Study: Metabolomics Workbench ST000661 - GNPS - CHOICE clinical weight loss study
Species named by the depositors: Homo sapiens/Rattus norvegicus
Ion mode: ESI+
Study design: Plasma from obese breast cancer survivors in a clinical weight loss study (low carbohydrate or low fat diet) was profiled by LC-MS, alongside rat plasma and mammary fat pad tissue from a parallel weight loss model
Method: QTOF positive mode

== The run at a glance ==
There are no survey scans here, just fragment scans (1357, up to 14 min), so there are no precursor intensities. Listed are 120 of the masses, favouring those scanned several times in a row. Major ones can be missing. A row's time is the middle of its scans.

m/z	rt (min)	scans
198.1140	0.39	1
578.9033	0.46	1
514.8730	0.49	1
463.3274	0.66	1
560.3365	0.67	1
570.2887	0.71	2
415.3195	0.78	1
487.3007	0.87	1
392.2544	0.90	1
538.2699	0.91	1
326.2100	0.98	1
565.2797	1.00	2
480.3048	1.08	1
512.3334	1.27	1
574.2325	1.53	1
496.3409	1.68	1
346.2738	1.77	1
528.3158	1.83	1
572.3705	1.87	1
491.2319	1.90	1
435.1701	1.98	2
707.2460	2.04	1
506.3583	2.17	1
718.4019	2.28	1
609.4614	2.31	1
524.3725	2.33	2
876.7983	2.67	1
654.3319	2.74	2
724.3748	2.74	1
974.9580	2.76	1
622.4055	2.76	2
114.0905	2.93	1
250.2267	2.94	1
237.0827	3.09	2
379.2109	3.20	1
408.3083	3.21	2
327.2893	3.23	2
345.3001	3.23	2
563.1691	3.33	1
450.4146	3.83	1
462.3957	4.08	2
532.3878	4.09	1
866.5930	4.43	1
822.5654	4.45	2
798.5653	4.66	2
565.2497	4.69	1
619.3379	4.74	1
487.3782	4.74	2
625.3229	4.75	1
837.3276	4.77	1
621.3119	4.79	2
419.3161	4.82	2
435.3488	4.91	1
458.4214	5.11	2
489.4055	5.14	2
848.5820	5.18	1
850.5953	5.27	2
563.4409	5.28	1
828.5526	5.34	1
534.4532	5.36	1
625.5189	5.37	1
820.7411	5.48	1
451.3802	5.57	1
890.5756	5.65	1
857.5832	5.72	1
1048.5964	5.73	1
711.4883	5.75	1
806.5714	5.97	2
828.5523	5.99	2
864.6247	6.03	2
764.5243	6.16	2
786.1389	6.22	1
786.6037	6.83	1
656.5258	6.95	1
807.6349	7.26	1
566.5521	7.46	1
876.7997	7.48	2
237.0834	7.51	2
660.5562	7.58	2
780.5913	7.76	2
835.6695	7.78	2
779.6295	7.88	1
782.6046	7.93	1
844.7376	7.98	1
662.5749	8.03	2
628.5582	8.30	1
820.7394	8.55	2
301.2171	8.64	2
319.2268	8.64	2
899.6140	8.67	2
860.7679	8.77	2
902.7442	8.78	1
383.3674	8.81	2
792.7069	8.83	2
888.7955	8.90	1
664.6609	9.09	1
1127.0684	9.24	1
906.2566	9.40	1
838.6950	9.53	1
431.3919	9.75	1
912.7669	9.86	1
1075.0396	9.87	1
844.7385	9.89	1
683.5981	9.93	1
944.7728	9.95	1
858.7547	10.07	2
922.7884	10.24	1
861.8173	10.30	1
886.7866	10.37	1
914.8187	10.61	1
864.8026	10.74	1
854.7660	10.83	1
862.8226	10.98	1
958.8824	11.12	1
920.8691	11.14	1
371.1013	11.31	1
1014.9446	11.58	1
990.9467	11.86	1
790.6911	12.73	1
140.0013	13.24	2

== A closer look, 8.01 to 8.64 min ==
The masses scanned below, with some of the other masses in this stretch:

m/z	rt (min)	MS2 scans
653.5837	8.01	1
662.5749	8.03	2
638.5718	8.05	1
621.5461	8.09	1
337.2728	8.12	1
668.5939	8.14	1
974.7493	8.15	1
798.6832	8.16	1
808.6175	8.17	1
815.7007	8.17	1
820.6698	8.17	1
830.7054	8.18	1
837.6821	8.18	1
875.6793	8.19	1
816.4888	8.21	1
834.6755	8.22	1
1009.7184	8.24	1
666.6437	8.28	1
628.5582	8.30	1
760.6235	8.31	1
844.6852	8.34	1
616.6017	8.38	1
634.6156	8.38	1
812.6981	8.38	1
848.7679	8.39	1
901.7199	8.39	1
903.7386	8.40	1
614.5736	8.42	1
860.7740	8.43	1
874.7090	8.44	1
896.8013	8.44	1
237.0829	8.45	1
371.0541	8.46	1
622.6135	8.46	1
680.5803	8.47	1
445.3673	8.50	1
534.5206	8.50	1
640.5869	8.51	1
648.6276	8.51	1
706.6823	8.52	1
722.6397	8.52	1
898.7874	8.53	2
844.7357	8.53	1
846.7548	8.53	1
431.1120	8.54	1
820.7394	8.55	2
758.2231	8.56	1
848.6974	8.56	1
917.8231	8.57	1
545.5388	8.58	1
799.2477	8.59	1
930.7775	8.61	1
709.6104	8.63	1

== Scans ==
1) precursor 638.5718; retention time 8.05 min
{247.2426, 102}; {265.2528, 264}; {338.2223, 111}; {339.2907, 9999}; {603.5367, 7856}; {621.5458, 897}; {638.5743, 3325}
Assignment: The fragments point to diacylglycerol: DG 18:1_18:1, C39H72O5, [M+NH4]+. Double-bond positions are not determined.
Peak assignments:
m/z 339.2907 C21H39O3+
m/z 603.5367 C39H71O4+ (H2O + NH3 lost)
m/z 621.5458 C39H73O5+ (NH3 lost)
m/z 638.5743 C39H76NO5+ precursor

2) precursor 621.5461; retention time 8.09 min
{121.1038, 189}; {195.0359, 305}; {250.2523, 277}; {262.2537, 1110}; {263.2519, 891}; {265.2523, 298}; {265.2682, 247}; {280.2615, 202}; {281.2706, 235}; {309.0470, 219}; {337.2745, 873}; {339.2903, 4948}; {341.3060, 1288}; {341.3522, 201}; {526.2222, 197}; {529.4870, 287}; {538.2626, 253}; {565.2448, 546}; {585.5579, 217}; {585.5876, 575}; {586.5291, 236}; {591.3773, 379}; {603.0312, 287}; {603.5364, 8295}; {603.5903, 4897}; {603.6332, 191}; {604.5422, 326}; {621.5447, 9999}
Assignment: Comes out with scan 1, and together they fit one molecule, C39H72O5, as [M+NH4]+ there and [M+H]+ here. So this ion is probably C39H73O5+.
Peak assignments:
m/z 337.2745 C21H37O3+
m/z 339.2903 C21H39O3+
m/z 341.3060 C21H41O3+
m/z 603.5364 C39H71O4+ (H2O lost)
m/z 621.5447 C39H73O5+ precursor

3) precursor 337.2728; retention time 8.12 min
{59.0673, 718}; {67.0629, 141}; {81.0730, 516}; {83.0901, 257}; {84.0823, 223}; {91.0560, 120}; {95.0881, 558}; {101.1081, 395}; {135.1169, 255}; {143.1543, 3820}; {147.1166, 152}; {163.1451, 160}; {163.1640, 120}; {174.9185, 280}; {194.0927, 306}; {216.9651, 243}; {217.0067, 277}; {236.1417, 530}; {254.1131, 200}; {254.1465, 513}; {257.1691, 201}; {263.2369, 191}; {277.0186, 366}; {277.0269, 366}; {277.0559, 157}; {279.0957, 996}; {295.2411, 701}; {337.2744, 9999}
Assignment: By mass alone: 143.1543 C8H19N2+, 135.1169 C10H15+, 101.1081 C5H13N2+. No formula scored well. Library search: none.

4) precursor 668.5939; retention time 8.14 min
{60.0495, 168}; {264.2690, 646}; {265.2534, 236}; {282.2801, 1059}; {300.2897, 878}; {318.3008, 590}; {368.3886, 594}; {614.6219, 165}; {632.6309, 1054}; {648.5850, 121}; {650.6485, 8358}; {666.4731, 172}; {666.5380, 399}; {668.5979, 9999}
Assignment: Ion formula C42H79NNaO3+; adduct and structure open. This ion alone may not settle the call.

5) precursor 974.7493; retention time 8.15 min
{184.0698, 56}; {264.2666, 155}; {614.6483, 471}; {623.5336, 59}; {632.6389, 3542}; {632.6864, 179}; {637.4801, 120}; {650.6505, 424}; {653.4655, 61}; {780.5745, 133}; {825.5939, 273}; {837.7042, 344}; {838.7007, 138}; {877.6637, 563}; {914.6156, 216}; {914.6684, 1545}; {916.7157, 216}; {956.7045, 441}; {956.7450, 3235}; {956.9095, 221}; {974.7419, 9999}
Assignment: Losses from the precursor: H2O to 956.7450. No formula scored well. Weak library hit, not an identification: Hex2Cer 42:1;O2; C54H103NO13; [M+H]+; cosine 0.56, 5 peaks.

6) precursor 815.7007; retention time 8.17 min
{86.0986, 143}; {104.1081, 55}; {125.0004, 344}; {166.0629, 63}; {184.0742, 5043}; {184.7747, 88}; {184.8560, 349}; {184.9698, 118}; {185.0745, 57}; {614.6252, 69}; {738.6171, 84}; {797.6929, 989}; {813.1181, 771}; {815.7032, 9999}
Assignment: Lipid: SM 42:1;O2 (C47H95N2O6P, [M+H]+).
Peak assignments:
m/z 125.0004 C2H6O4P+
m/z 184.0742 C5H15NO4P+
m/z 797.6929 C47H94N2O5P+ (H2O lost)
m/z 815.7032 C47H96N2O6P+ precursor

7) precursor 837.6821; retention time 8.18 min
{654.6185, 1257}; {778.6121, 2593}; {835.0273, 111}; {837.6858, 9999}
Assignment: Appears at about the same time as scan 6, and together they fit one molecule, C47H95N2O6P, as [M+H]+ there and [M+Na]+ here. So this ion is probably C47H95N2NaO6P+.
Peak assignments:
m/z 778.6121 C44H86NNaO6P+ (C3H9N lost)
m/z 837.6858 C47H95N2NaO6P+ precursor

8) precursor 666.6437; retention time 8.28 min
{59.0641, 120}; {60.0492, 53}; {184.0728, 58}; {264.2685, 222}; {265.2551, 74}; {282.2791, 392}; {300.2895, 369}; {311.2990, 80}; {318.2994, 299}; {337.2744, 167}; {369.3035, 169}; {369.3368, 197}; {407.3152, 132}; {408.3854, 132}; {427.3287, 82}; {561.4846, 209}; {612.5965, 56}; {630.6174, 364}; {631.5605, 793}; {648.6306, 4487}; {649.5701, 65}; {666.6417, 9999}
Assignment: Probably Cer 42:1;O3, C42H83NO4, as [M+H]+. (p = 0.89).
Peak assignments:
m/z 264.2685 C18H34N+
m/z 282.2791 C18H36NO+
m/z 300.2895 C18H38NO2+
m/z 318.2994 C18H40NO3+
m/z 369.3368 C23H45O3+
m/z 630.6174 C42H80NO2+ (2 H2O lost)
m/z 648.6306 C42H82NO3+ (H2O lost)
m/z 666.6417 C42H84NO4+ precursor

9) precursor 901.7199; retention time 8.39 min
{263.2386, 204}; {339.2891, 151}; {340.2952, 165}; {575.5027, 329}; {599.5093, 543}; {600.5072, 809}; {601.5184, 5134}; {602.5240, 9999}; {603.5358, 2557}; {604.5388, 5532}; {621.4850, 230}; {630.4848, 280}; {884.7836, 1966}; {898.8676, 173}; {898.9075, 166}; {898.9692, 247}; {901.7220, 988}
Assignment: Best ion formula, uncertain: C57H98NaO6+.
Peak assignments:
m/z 599.5093 C39H67O4+
m/z 901.7220 C57H98NaO6+ precursor

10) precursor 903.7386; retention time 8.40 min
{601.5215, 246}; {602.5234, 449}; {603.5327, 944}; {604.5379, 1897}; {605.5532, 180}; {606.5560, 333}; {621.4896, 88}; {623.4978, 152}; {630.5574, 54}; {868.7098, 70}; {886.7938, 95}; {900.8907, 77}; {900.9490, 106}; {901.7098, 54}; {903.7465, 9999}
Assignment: Best ion formula, uncertain: C57H100NaO6+.

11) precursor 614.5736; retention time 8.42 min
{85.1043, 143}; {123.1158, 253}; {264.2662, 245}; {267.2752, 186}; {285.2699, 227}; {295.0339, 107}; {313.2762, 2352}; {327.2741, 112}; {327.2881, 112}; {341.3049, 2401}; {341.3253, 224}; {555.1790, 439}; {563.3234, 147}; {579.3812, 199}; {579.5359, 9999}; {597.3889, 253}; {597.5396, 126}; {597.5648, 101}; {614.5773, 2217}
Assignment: [M+NH4]+ of DG 16:0_18:0, C37H72O5 (rule-based lipid annotation).
Peak assignments:
m/z 313.2762 C19H37O3+
m/z 341.3049 C21H41O3+
m/z 579.5359 C37H71O4+ (H2O + NH3 lost)
m/z 614.5773 C37H76NO5+ precursor

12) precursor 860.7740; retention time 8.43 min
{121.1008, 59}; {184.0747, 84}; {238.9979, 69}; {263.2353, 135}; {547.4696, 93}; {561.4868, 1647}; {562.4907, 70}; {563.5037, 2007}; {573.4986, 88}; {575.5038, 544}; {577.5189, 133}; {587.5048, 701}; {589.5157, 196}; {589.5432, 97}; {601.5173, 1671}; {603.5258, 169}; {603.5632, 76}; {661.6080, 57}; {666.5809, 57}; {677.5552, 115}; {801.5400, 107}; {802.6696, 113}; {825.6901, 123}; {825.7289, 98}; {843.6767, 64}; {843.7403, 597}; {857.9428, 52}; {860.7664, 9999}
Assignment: Level 3: TG 51:3 | C54H98O6 | [M+NH4]+.
Peak assignments:
m/z 561.4868 C36H65O4+
m/z 563.5037 C36H67O4+
m/z 575.5038 C37H67O4+
m/z 577.5189 C37H69O4+
m/z 587.5048 C38H67O4+
m/z 589.5432 C35H73O6+
m/z 601.5173 C39H69O4+
m/z 860.7664 C54H102NO6+ precursor

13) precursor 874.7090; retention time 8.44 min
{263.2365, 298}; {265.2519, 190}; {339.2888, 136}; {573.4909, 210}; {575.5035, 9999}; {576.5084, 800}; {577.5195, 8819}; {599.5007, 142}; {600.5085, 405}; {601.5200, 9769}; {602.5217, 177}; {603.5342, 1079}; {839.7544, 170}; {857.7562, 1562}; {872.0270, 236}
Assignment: Best ion formula, uncertain: C53H96NO8+.
Peak assignments:
m/z 575.5035 C37H67O4+
m/z 577.5195 C37H69O4+
m/z 601.5200 C39H69O4+
m/z 603.5342 C39H71O4+

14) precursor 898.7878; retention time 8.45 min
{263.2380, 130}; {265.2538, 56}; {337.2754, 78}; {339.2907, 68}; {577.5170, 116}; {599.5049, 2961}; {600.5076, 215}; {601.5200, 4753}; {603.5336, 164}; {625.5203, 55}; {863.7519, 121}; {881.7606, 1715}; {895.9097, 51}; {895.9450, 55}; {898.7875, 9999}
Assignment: triacylglycerol; TG 54:5; C57H100O6; [M+NH4]+.
Peak assignments:
m/z 599.5049 C39H67O4+
m/z 601.5200 C39H69O4+
m/z 881.7606 C57H101O6+ (NH3 lost)
m/z 898.7875 C57H104NO6+ precursor

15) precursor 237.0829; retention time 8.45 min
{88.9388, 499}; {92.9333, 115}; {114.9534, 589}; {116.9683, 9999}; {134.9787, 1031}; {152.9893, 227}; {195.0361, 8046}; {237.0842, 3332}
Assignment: Likely inorganic or metal-containing ion. (p = 0.93)

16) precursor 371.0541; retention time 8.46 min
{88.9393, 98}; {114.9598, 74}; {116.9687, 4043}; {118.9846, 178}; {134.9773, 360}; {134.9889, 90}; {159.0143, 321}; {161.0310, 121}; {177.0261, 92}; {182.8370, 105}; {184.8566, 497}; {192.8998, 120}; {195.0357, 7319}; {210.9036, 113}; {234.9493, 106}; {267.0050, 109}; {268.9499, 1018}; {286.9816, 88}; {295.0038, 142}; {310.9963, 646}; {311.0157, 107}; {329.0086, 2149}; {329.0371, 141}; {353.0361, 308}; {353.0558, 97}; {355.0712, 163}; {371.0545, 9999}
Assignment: Likely metal adduct ion. (p = 0.78)

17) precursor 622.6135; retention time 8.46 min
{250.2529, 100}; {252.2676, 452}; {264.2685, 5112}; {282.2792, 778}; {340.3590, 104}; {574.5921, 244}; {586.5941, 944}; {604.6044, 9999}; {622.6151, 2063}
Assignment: The fragments point to ceramide: Cer 18:1;O2/22:0, C40H79NO3, [M+H]+.
Peak assignments:
m/z 264.2685 C18H34N+
m/z 282.2792 C18H36NO+
m/z 586.5941 C40H76NO+ (2 H2O lost)
m/z 604.6044 C40H78NO2+ (H2O lost)
m/z 622.6151 C40H80NO3+ precursor

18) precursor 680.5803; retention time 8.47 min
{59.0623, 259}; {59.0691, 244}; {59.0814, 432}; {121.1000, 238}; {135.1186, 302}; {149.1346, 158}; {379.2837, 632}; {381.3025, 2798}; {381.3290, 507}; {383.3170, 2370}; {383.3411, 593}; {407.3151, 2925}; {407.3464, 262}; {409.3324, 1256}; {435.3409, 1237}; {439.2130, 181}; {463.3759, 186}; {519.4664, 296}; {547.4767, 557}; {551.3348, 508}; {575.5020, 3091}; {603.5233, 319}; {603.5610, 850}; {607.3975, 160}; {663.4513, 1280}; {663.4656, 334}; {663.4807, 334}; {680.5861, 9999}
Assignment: Ion formula C41H78NO6+; adduct and structure open. (p = 0.99). Likely class: Glycerolipids.
Peak assignments:
m/z 379.2837 C23H39O4+
m/z 381.3025 C23H41O4+
m/z 383.3170 C23H43O4+
m/z 407.3151 C25H43O4+
m/z 409.3324 C25H45O4+
m/z 575.5020 C37H67O4+
m/z 603.5233 C38H69NO4+•
m/z 680.5861 C41H78NO6+ precursor

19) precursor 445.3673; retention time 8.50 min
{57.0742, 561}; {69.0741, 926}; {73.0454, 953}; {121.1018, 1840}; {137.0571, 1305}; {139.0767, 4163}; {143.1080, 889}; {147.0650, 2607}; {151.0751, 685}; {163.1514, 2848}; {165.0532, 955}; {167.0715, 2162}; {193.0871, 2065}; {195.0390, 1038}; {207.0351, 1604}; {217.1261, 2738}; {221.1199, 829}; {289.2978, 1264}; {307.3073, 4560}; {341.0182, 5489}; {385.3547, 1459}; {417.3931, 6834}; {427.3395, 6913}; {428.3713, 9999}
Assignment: Likely siloxane background ion. A better scan would help confirm this. (p = 0.93)

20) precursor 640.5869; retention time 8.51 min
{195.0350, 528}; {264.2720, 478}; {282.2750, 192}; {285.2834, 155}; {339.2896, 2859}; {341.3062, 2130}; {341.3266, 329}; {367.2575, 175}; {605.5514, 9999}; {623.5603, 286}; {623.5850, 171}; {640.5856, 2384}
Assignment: Level 3: DG 18:0_18:1 | C39H74O5 | [M+NH4]+.
Peak assignments:
m/z 339.2896 C21H39O3+
m/z 341.3062 C21H41O3+
m/z 605.5514 C39H73O4+ (H2O + NH3 lost)
m/z 640.5856 C39H78NO5+ precursor

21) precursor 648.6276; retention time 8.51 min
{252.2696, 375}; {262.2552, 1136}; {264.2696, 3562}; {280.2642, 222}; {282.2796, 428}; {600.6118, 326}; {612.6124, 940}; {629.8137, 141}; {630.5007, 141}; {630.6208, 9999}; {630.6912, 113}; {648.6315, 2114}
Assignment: ceramide; Cer 42:2;O2; C42H81NO3; [M+H]+.
Peak assignments:
m/z 262.2552 C18H32N+
m/z 264.2696 C18H34N+
m/z 282.2796 C18H36NO+
m/z 612.6124 C42H78NO+ (2 H2O lost)
m/z 630.6208 C42H80NO2+ (H2O lost)
m/z 648.6315 C42H82NO3+ precursor

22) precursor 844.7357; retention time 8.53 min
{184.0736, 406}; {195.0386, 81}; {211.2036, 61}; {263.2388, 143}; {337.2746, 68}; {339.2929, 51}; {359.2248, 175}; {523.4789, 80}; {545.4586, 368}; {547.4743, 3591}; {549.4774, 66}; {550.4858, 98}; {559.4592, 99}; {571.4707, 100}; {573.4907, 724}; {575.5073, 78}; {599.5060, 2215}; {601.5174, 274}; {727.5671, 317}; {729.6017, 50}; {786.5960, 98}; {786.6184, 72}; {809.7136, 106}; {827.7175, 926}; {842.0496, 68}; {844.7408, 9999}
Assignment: triacylglycerol; TG 50:4; C53H94O6; [M+NH4]+.
Peak assignments:
m/z 359.2248 C22H31O4+
m/z 545.4586 C35H61O4+
m/z 547.4743 C35H63O4+
m/z 573.4907 C37H65O4+
m/z 599.5060 C39H67O4+
m/z 601.5174 C39H69O4+
m/z 827.7175 C53H95O6+ (NH3 lost)
m/z 844.7408 C53H98NO6+ precursor

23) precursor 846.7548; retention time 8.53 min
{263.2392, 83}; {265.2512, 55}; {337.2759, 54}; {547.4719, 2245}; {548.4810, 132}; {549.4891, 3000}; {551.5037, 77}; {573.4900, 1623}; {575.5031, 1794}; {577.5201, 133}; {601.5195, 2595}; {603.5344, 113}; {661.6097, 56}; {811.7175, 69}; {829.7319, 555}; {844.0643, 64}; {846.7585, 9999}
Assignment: [M+NH4]+ of TG 50:3, C53H96O6 (rule-based lipid annotation).
Peak assignments:
m/z 547.4719 C35H63O4+
m/z 549.4891 C35H65O4+
m/z 573.4900 C37H65O4+
m/z 575.5031 C37H67O4+
m/z 577.5201 C37H69O4+
m/z 601.5195 C39H69O4+
m/z 829.7319 C53H97O6+ (NH3 lost)
m/z 846.7585 C53H100NO6+ precursor

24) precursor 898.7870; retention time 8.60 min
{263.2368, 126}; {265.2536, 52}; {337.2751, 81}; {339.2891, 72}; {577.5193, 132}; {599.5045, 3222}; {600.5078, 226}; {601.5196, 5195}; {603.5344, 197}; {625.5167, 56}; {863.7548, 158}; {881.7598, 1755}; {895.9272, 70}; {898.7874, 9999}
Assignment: Level 3: TG 54:5 | C57H100O6 | [M+NH4]+. Sum composition; the individual chains are not resolved.
Peak assignments:
m/z 599.5045 C39H67O4+
m/z 601.5196 C39H69O4+
m/z 881.7598 C57H101O6+ (NH3 lost)
m/z 898.7874 C57H104NO6+ precursor

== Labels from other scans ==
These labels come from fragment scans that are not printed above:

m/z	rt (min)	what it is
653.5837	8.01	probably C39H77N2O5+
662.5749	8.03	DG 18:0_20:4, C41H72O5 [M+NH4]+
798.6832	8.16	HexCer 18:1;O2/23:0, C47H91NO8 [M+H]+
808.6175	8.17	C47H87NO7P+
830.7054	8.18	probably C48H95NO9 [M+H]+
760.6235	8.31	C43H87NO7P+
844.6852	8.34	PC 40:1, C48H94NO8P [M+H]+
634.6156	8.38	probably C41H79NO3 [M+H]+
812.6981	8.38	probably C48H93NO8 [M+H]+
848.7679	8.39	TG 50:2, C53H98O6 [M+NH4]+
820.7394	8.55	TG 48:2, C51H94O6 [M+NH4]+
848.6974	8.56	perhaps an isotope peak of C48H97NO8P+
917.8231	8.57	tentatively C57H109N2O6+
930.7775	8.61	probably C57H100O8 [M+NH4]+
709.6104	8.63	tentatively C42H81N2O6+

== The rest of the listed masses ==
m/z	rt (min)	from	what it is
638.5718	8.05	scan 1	DG 18:1_18:1, C39H72O5 [M+NH4]+
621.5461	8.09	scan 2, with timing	probably [M+H]+ of the molecule that gives 638.5718 (DG 18:1_18:1)
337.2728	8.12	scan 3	unlabelled
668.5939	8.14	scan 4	probably C42H79NNaO3+
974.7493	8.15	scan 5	unlabelled
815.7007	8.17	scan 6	SM 42:1;O2, C47H95N2O6P [M+H]+
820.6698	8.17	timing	probably [M+Na]+ of the molecule that gives 798.6832 (HexCer 18:1;O2/23:0)
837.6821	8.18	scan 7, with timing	probably [M+Na]+ of the molecule that gives 815.7007 (SM 42:1;O2)
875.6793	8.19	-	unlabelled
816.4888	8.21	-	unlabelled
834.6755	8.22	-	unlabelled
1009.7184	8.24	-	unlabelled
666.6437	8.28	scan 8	likely Cer 42:1;O3, C42H83NO4 [M+H]+
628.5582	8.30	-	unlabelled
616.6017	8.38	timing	probably [M+H-H2O]+ of the molecule that gives 634.6156 (C41H79NO3)
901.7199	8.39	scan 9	tentatively C57H98NaO6+
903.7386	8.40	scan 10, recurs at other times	tentatively C57H100NaO6+ (perhaps background, or a peak's tail)
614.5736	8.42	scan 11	DG 16:0_18:0, C37H72O5 [M+NH4]+
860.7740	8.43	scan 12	TG 51:3, C54H98O6 [M+NH4]+
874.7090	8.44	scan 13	tentatively C53H96NO8+
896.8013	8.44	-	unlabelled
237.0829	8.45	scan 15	probably an inorganic or metal-containing ion
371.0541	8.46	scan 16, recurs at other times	probably a metal adduct ion (perhaps background, or a peak's tail)
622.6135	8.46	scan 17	Cer 18:1;O2/22:0, C40H79NO3 [M+H]+
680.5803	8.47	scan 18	C41H78NO6+
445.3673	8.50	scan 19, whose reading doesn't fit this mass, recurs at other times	unlabelled (perhaps background, or a peak's tail)
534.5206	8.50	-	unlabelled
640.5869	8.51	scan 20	DG 18:0_18:1, C39H74O5 [M+NH4]+
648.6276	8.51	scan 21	Cer 42:2;O2, C42H81NO3 [M+H]+
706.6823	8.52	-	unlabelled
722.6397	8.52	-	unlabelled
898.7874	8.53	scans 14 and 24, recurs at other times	TG 54:5, C57H100O6 [M+NH4]+ (perhaps background, or a peak's tail)
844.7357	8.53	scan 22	TG 50:4, C53H94O6 [M+NH4]+
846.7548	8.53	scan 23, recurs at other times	TG 50:3, C53H96O6 [M+NH4]+ (perhaps background, or a peak's tail)
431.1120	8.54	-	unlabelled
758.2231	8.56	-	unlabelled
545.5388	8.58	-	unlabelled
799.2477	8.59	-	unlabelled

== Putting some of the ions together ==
- At 8.05 min, 2 masses probably come from one molecule, DG 18:1_18:1 (C39H72O5): 638.5718 [M+NH4]+ and 621.5461 [M+H]+.
- At 8.16 min, 2 masses probably come from one molecule, HexCer 18:1;O2/23:0 (C47H91NO8): 798.6832 [M+H]+ and 820.6698 [M+Na]+.
- At 8.17 min, 2 masses probably come from one molecule, SM 42:1;O2 (C47H95N2O6P): 815.7007 [M+H]+ and 837.6821 [M+Na]+.
- At 8.38 min, 2 masses probably come from one molecule, C41H79NO3: 634.6156 [M+H]+ and 616.6017 [M+H-H2O]+.